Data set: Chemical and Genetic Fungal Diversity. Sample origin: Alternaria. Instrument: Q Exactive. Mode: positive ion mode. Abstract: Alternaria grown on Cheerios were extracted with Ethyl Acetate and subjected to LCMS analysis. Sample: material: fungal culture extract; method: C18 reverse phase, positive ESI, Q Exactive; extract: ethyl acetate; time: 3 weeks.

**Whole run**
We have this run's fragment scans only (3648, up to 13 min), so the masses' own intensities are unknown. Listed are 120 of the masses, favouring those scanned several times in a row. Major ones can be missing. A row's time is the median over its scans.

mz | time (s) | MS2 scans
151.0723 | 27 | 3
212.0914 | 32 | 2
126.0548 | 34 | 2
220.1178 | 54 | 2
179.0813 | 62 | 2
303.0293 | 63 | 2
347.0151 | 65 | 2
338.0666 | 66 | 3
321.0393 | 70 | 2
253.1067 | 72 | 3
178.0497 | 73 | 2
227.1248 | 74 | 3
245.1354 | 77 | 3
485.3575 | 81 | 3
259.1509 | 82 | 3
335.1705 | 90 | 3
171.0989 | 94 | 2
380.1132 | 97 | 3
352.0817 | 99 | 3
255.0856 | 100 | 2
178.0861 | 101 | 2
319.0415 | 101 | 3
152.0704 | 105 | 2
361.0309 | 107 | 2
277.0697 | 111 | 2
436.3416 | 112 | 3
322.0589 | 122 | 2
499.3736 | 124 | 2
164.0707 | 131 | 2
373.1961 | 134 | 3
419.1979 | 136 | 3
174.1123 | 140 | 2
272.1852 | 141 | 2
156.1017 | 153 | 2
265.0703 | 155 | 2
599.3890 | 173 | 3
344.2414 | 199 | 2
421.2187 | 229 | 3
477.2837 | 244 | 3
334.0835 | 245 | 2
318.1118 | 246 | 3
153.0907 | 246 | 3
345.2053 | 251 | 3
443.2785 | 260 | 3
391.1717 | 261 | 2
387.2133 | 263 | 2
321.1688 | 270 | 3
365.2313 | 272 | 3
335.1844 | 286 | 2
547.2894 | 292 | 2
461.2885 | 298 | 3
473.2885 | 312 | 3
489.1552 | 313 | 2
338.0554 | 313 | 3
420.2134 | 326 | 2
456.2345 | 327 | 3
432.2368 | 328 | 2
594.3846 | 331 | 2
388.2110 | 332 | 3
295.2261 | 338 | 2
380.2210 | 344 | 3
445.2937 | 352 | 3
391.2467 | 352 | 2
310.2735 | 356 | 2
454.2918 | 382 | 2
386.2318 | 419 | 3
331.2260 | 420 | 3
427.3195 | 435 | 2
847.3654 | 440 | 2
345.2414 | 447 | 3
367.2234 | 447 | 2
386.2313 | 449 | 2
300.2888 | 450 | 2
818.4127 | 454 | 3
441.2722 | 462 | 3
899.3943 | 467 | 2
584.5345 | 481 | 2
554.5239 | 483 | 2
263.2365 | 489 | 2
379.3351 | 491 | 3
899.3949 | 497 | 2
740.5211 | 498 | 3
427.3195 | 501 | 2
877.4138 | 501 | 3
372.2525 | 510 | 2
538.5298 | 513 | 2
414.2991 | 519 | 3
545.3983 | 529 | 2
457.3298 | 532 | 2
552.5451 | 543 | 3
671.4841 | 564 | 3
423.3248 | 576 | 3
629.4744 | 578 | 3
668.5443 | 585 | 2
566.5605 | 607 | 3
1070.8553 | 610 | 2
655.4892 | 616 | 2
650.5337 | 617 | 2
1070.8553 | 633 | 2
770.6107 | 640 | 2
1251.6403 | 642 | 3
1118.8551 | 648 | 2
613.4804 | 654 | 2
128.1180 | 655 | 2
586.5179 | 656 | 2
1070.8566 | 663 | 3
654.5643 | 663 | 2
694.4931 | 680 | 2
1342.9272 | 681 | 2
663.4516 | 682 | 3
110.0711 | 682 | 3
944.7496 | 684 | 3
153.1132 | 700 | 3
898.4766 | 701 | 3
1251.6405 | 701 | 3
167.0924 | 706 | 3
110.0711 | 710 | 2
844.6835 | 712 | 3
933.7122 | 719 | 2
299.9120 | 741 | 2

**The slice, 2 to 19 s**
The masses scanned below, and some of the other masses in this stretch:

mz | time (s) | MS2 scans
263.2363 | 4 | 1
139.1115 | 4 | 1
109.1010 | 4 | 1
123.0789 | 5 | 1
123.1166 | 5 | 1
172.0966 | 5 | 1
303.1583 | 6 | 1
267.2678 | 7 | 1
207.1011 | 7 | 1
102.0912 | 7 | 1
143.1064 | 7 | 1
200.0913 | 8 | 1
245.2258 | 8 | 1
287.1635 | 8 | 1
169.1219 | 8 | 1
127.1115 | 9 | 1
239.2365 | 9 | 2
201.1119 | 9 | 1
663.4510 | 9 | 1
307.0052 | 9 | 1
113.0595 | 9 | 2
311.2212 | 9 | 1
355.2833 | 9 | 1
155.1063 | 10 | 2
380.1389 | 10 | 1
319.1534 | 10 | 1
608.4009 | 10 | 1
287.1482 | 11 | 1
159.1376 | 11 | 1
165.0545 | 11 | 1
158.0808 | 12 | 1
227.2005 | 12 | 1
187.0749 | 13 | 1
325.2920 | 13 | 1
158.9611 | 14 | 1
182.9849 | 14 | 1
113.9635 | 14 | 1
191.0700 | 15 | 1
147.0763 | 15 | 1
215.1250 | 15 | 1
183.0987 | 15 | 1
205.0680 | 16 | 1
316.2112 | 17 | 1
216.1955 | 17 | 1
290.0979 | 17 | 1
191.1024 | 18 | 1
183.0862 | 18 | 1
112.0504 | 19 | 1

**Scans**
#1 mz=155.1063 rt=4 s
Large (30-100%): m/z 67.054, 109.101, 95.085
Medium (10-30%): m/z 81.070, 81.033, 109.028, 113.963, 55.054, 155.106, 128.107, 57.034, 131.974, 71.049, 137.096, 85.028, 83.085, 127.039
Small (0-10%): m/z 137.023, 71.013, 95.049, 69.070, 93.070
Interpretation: Likely formula C9H14O2 ([M+H]+, ion C9H15O2+). (p = 0.82).
Peaks:
- 55.054 = C4H7+
- 57.034 = C3H5O+
- 67.054 = C5H7+
- 69.070 = C5H9+
- 71.013 = C3H3O2+
- 71.049 = C4H7O+
- 81.033 = C5H5O+
- 81.070 = C6H9+
- 83.085 = C6H11+
- 85.028 = C4H5O2+
- 93.070 = C7H9+
- 95.049 = C6H7O+
- 95.085 = C7H11+
- 109.101 = C8H13+
- 137.096 = C9H13O+
- 155.106 = C9H15O2+ precursor

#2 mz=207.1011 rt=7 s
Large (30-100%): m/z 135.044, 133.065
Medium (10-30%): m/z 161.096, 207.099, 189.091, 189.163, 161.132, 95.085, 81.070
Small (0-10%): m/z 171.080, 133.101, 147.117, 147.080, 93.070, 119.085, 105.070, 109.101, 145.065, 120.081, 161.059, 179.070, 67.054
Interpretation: Composition C12H15O3+; not identified further. This scan alone may not settle the call. (p = 0.97).
Peaks:
- 67.054 = C5H7+
- 81.070 = C6H9+
- 93.070 = C7H9+
- 95.085 = C7H11+
- 105.070 = C8H9+
- 109.101 = C8H13+
- 119.085 = C9H11+
- 133.065 = C9H9O+
- 133.101 = C10H13+
- 135.044 = C8H7O2+
- 145.065 = C10H9O+
- 147.080 = C10H11O+
- 161.059 = C10H9O2+
- 161.096 = C11H13O+
- 171.080 = C12H11O+
- 179.070 = C10H11O3+
- 189.091 = C12H13O2+
- 207.099 = C12H15O3+ precursor

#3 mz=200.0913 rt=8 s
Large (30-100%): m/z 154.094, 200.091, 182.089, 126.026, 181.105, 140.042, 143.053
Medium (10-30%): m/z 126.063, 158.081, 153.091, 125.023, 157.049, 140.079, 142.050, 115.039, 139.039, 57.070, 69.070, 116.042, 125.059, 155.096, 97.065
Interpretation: Composition C9H14NO4+; not identified further. May be an in-source fragment.

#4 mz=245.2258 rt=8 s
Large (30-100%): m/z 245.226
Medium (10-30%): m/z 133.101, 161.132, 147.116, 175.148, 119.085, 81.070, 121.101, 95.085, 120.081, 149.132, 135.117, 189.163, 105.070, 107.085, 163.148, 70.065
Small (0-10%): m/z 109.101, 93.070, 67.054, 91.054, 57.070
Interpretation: Precursor loses C4H8 to 189.163. Low-mass fragments fit 163.148 C12H19+, 161.132 C12H17+, 149.132 C11H17+, 147.116 C11H15+, 135.117 C10H15+, 133.101 C10H13+, 119.085 C9H11+, 109.101 C8H13+, 107.085 C8H11+, 105.070 C8H9+, 95.085 C7H11+, 93.070 C7H9+, 91.054 C7H7+, 81.070 C6H9+, 67.054 C5H7+, 57.070 C4H9+. Formula: undetermined. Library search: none.

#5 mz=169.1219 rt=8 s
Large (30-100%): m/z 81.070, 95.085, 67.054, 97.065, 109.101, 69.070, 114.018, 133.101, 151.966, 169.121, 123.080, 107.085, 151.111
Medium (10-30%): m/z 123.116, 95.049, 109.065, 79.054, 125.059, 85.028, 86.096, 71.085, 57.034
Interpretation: Precursor loses H2O to 151.111, 2 H2O to 133.101, C2H6O to 123.080, C2H4O2 to 109.101. Low-mass fragments fit 151.111 C10H15O+, 125.059 C7H9O2+, 123.116 C9H15+, 123.080 C8H11O+, 109.101 C8H13+, 109.065 C7H9O+, 107.085 C8H11+, 97.065 C6H9O+, 95.085 C7H11+, 95.049 C6H7O+, 85.028 C4H5O2+, 81.070 C6H9+, 79.054 C6H7+, 71.085 C5H11+, 69.070 C5H9+, 67.054 C5H7+, 57.034 C3H5O+. Formula: undetermined. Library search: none.

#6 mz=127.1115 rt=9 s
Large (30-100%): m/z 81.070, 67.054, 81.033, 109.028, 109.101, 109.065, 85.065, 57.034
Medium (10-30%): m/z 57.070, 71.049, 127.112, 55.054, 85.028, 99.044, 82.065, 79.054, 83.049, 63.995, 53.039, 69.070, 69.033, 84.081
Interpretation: Precursor loses H2O to 109.101, C3H6 to 85.065, C2H6O to 81.070, C4H8 to 71.049. Low-mass fragments fit 109.101 C8H13+, 85.065 C5H9O+, 84.081 C5H10N+, 83.049 C5H7O+, 82.065 C5H8N+, 81.070 C6H9+, 71.049 C4H7O+, 69.070 C5H9+, 69.033 C4H5O+, 67.054 C5H7+, 57.070 C4H9+, 57.034 C3H5O+, 55.054 C4H7+, 53.039 C4H5+. Formula: undetermined. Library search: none.

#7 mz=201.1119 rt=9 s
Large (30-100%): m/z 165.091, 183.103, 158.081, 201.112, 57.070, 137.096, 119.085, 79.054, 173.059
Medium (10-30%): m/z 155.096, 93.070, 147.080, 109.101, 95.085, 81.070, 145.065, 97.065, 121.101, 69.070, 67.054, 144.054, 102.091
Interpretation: Likely formula C10H16O4 ([M+H]+, ion C10H17O4+). (p = 0.86).
Peaks:
- 57.070 = C4H9+
- 67.054 = C5H7+
- 69.070 = C5H9+
- 79.054 = C6H7+
- 81.070 = C6H9+
- 93.070 = C7H9+
- 95.085 = C7H11+
- 97.065 = C6H9O+
- 109.101 = C8H13+
- 119.085 = C9H11+
- 137.096 = C9H13O+
- 147.080 = C10H11O+
- 165.091 = C10H13O2+
- 201.112 = C10H17O4+ precursor

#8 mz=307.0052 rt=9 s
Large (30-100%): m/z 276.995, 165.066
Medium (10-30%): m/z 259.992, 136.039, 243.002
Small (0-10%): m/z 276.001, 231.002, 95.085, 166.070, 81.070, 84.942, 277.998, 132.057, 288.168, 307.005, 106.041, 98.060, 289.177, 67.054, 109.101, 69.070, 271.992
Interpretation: Precursor loses CH2O to 276.995. Low-mass fragments fit 95.085 C7H11+, 81.070 C6H9+. Ranked ion formulas (unconfirmed): C9H11N2O6S2+, score 0.09. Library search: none.

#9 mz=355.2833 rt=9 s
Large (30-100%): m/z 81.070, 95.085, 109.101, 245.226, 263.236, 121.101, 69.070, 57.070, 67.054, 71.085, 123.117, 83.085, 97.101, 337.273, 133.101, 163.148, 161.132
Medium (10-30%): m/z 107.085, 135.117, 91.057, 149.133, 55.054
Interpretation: Likely formula C21H38O4 ([M+H]+, ion C21H39O4+). (p = 0.96).
Peaks:
- 55.054 = C4H7+
- 57.070 = C4H9+
- 67.054 = C5H7+
- 69.070 = C5H9+
- 71.085 = C5H11+
- 81.070 = C6H9+
- 83.085 = C6H11+
- 95.085 = C7H11+
- 97.101 = C7H13+
- 107.085 = C8H11+
- 109.101 = C8H13+
- 123.117 = C9H15+
- 133.101 = C10H13+
- 135.117 = C10H15+
- 149.133 = C11H17+
- 161.132 = C12H17+
- 163.148 = C12H19+
- 245.226 = C18H29+
- 263.236 = C18H31O+
- 337.273 = C21H37O3+

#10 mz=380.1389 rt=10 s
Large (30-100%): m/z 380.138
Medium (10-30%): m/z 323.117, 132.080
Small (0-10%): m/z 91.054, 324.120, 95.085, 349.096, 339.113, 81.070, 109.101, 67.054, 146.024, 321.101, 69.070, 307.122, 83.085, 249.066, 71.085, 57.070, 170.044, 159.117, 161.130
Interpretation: Likely Benzomalvin B, CN1C(=O)c2ccccc2-n2c(nc3ccccc3c2=O)C1=Cc1ccccc1 (C24H17N3O2, [M+H]+). (p = 0.83). Class: Pyrimidodiazepines.
Peaks:
- 67.054 = C5H7+
- 81.070 = C6H9+
- 91.054 = C7H7+ benzyl/tropylium
- 132.080 = C9H10N+
- 321.101 = C22H13N2O+
- 323.117 = C22H15N2O+
- 339.113 = C22H15N2O2+
- 349.096 = C23H13N2O2+
- 380.138 = C24H18N3O2+ precursor
Structure candidates for C24H17N3O2 [M+H]+, most likely first:
- 0.83 Benzomalvin B, CN1C(=O)c2ccccc2-n2c(nc3ccccc3c2=O)C1=Cc1ccccc1
- 0.17 something else

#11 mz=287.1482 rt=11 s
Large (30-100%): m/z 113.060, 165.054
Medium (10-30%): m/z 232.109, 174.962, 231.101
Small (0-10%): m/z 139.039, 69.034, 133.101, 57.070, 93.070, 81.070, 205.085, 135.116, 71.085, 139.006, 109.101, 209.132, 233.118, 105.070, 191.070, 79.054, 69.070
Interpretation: [M+H]+ of C14H22O6; best candidate, uncertain: C=C(C)C(=O)OCCOCCOCCOC(=O)C(=C)C. (p = 0.65). Class: Carboxylic acids and derivatives.
Peaks:
- 57.070 = C4H9+
- 69.034 = C4H5O+
- 71.085 = C5H11+
- 81.070 = C6H9+
- 93.070 = C7H9+
- 105.070 = C8H9+
- 109.101 = C8H13+
- 113.060 = C6H9O2+
- 133.101 = C10H13+
- 135.116 = C10H15+
- 139.039 = C7H7O3+
- 191.070 = C11H11O3+
- 205.085 = C12H13O3+
- 232.109 = C14H16O3+•
Structure candidates for C14H22O6 [M+H]+, most likely first:
- 0.65 C=C(C)C(=O)OCCOCCOCCOC(=O)C(=C)C
- 0.35 something else

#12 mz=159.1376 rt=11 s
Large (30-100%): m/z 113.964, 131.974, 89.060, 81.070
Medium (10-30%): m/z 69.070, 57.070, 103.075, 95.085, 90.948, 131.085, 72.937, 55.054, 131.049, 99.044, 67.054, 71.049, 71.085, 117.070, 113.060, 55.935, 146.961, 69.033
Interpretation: Likely formula C9H18O2 ([M+H]+, ion C9H19O2+).

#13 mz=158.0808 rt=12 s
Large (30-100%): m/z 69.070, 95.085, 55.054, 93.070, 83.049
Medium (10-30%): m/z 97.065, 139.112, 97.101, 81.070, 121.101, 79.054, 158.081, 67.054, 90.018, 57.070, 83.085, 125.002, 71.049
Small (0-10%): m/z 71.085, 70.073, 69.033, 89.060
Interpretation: Likely formula C7H11NO3 ([M+H]+, ion C7H12NO3+). (p = 0.86).
Peaks:
- 55.054 = C4H7+
- 57.070 = C4H9+
- 67.054 = C5H7+
- 69.033 = C4H5O+
- 69.070 = C5H9+
- 71.049 = C4H7O+
- 71.085 = C5H11+
- 79.054 = C6H7+
- 81.070 = C6H9+
- 83.049 = C5H7O+
- 83.085 = C6H11+
- 89.060 = C4H9O2+
- 90.018 = C2H4NO3+
- 97.065 = C6H9O+
- 158.081 = C7H12NO3+ precursor

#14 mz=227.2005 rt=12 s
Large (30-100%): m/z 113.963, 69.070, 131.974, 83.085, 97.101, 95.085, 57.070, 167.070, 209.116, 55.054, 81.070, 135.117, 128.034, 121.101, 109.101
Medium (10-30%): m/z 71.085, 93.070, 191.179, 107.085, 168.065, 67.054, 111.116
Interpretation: Likely formula C14H26O2 ([M+H]+, ion C14H27O2+). (p = 0.76).
Peaks:
- 55.054 = C4H7+
- 57.070 = C4H9+
- 67.054 = C5H7+
- 69.070 = C5H9+
- 71.085 = C5H11+
- 81.070 = C6H9+
- 83.085 = C6H11+
- 93.070 = C7H9+
- 95.085 = C7H11+
- 97.101 = C7H13+
- 107.085 = C8H11+
- 109.101 = C8H13+
- 111.116 = C8H15+
- 191.179 = C14H23+

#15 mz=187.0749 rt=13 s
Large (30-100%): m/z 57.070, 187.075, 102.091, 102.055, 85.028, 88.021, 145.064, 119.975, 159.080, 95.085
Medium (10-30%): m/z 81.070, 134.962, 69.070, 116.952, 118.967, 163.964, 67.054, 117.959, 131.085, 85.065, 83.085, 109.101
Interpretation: Tentative composition C12H11O2+.

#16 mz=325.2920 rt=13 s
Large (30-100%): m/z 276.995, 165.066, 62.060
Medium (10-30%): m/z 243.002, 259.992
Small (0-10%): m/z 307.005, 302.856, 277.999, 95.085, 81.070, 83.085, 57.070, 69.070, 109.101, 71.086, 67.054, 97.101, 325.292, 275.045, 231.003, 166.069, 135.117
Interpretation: Composition C20H38NO2+; not identified further. What was isolated is the M+1 isotope of that ion.

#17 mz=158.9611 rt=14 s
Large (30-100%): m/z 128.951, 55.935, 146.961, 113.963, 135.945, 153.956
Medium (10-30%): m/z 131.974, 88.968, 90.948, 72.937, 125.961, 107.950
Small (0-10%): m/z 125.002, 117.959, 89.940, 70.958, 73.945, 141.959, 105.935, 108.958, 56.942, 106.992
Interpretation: Likely inorganic or metal-containing ion. (p = 0.80)

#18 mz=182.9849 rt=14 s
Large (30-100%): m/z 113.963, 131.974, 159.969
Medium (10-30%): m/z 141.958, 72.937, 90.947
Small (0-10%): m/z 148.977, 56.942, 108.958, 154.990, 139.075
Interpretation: Likely inorganic or metal-containing ion. (p = 0.80)

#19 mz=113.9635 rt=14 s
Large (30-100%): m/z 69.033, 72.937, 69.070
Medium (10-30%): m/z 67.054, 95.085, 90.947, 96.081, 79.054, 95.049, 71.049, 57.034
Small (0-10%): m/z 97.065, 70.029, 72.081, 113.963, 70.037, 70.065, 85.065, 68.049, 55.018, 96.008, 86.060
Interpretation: Reads as iron adduct ion (FeC2H4NO+). This scan alone may not settle the call. (p = 0.95)

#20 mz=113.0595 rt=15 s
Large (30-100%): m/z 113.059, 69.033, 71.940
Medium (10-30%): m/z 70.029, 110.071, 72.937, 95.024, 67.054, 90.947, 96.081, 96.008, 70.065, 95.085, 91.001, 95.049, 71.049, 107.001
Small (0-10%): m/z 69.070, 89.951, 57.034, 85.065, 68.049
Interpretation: Precursor loses H2O to 95.049, C2H2O to 71.049, CO2 to 69.070, CH2O2 to 67.054. Low-mass fragments fit 95.049 C6H7O+, 85.065 C5H9O+, 71.049 C4H7O+, 70.029 C3H4NO+, 69.070 C5H9+, 69.033 C4H5O+, 68.049 C4H6N+, 67.054 C5H7+, 57.034 C3H5O+. Formula: undetermined. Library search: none.

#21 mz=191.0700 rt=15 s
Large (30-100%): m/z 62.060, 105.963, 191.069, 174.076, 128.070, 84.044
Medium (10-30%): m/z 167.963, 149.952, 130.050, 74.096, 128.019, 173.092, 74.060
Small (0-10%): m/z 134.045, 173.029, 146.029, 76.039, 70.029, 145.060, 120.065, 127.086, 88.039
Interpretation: Tentative composition C11H11O3+. This scan alone may not settle the call. Much of the strong signal is not assigned to this ion.

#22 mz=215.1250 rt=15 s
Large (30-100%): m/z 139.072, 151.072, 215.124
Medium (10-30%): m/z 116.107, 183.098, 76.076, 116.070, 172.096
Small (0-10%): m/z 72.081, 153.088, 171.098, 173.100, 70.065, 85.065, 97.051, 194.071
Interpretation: [M+H]+ of C7H14N6O2; best candidate, uncertain: 2-N,4-N-bis(methoxymethyl)-1,3,5-triazine-2,4,6-triamine, COCNc1nc(N)nc(NCOC)n1. (p = 0.67). Class: Triazines.
Peaks:
- 72.081 = C4H10N+
- 76.076 = C3H10NO+
- 183.098 = C6H11N6O+
- 215.124 = C7H15N6O2+ precursor
Structure candidates for C7H14N6O2 [M+H]+, most likely first:
- 0.67 2-N,4-N-bis(methoxymethyl)-1,3,5-triazine-2,4,6-triamine, COCNc1nc(N)nc(NCOC)n1
- 0.10 2-N,2-N-bis(methoxymethyl)-1,3,5-triazine-2,4,6-triamine, COCN(COC)c1nc(N)nc(N)n1
- 0.23 something else

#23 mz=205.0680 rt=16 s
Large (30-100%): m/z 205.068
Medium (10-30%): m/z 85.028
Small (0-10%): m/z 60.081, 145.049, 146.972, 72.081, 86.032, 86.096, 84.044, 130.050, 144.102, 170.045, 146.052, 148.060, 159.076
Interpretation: Likely Mannitol, OCC(O)C(O)C(O)C(O)CO or a close isomer (C6H14O6, [M+Na]+). (p = 0.87). Class: Organooxygen compounds.
Peaks:
- 85.028 = C4H5O2+
- 145.049 = C6H9O4+
- 205.068 = C6H14NaO6+ precursor

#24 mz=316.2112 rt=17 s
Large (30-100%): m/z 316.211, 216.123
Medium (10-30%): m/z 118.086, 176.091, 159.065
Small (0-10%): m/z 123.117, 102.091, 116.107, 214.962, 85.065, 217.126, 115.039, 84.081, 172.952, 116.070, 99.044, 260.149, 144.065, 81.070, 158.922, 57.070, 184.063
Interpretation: [M+H]+ of C16H29NO5; best candidate, uncertain: COC(=O)CCC(=O)OCCN1C(C)(C)CC(O)CC1(C)C. (p = 0.62).
Peaks:
- 84.081 = C5H10N+
- 85.065 = C5H9O+
- 102.091 = C5H12NO+
- 115.039 = C5H7O3+
- 116.107 = C6H14NO+
- 118.086 = C5H12NO2+
- 123.117 = C9H15+
- 159.065 = C7H11O4+
- 176.091 = C7H14NO4+
- 216.123 = C10H18NO4+
- 316.211 = C16H30NO5+ precursor
Structure candidates for C16H29NO5 [M+H]+, most likely first:
- 0.62 COC(=O)CCC(=O)OCCN1C(C)(C)CC(O)CC1(C)C
- 0.06 C=C(CC(=O)OC)OOCCN1C(C)(C)CC(O)CC1(C)C
- 0.03 COC(=O)CCC(=O)OCCN1C(C)(C)CCC(O)C1(C)C
- 0.29 something else

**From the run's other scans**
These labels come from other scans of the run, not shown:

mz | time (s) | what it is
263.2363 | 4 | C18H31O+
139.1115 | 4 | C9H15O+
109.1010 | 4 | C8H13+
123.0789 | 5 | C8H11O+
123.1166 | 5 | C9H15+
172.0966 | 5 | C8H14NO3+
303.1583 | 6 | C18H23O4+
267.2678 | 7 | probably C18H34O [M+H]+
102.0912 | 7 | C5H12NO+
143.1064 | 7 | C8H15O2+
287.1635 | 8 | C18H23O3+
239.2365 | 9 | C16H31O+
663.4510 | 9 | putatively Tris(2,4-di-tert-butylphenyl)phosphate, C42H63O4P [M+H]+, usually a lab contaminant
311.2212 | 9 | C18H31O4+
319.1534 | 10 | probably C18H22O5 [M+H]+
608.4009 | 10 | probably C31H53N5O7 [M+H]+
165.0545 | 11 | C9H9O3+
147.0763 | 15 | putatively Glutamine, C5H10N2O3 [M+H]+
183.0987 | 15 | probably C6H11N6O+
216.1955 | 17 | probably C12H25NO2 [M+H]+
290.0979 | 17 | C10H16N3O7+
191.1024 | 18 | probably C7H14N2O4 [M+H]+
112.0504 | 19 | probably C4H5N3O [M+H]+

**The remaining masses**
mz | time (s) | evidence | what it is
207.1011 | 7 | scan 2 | probably C12H15O3+
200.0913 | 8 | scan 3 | probably C9H14NO4+
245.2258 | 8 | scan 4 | unassigned
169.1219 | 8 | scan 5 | unassigned
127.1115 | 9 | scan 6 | unassigned
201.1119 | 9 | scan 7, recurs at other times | probably C10H16O4 [M+H]+ (perhaps background, or a peak's tail)
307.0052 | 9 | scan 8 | unassigned
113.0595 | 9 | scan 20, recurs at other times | unassigned (perhaps background, or a peak's tail)
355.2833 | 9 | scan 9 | probably C21H38O4 [M+H]+
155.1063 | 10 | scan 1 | probably C9H14O2 [M+H]+
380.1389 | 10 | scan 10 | likely Benzomalvin B, C24H17N3O2 [M+H]+
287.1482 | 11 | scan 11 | tentatively C=C(C)C(=O)OCCOCCOCCOC(=O)C(=C)C, C14H22O6 [M+H]+, usually a lab contaminant
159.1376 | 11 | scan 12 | probably C9H18O2 [M+H]+
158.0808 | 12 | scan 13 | probably C7H11NO3 [M+H]+
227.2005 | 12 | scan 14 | probably C14H26O2 [M+H]+
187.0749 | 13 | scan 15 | tentatively C12H11O2+
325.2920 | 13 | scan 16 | perhaps an isotope peak of C20H38NO2+
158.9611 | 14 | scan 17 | probably an inorganic or metal-containing ion
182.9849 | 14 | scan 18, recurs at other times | probably an inorganic or metal-containing ion (perhaps background, or a peak's tail)
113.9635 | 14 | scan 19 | probably an iron adduct ion
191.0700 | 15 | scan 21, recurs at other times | tentatively C11H11O3+ (the spectrum may be mixed) (perhaps background, or a peak's tail)
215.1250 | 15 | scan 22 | tentatively 2-N,4-N-bis(methoxymethyl)-1,3,5-triazine-2,4,6-triamine, C7H14N6O2 [M+H]+, usually a lab contaminant
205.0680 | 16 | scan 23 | likely Mannitol or an isomer, C6H14O6 [M+Na]+
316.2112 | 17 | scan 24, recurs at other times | tentatively COC(=O)CCC(=O)OCCN1C(C)(C)CC(O)CC1(C)C, C16H29NO5 [M+H]+, usually a lab contaminant (perhaps background, or a peak's tail)
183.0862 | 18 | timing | probably [M+H]+ of the molecule that gives 205.0680 (likely Mannitol or an isomer)

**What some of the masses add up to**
- At 16 s, 2 masses probably come from one molecule, likely Mannitol or an isomer (C6H14O6): 205.0680 [M+Na]+ and 183.0862 [M+H]+.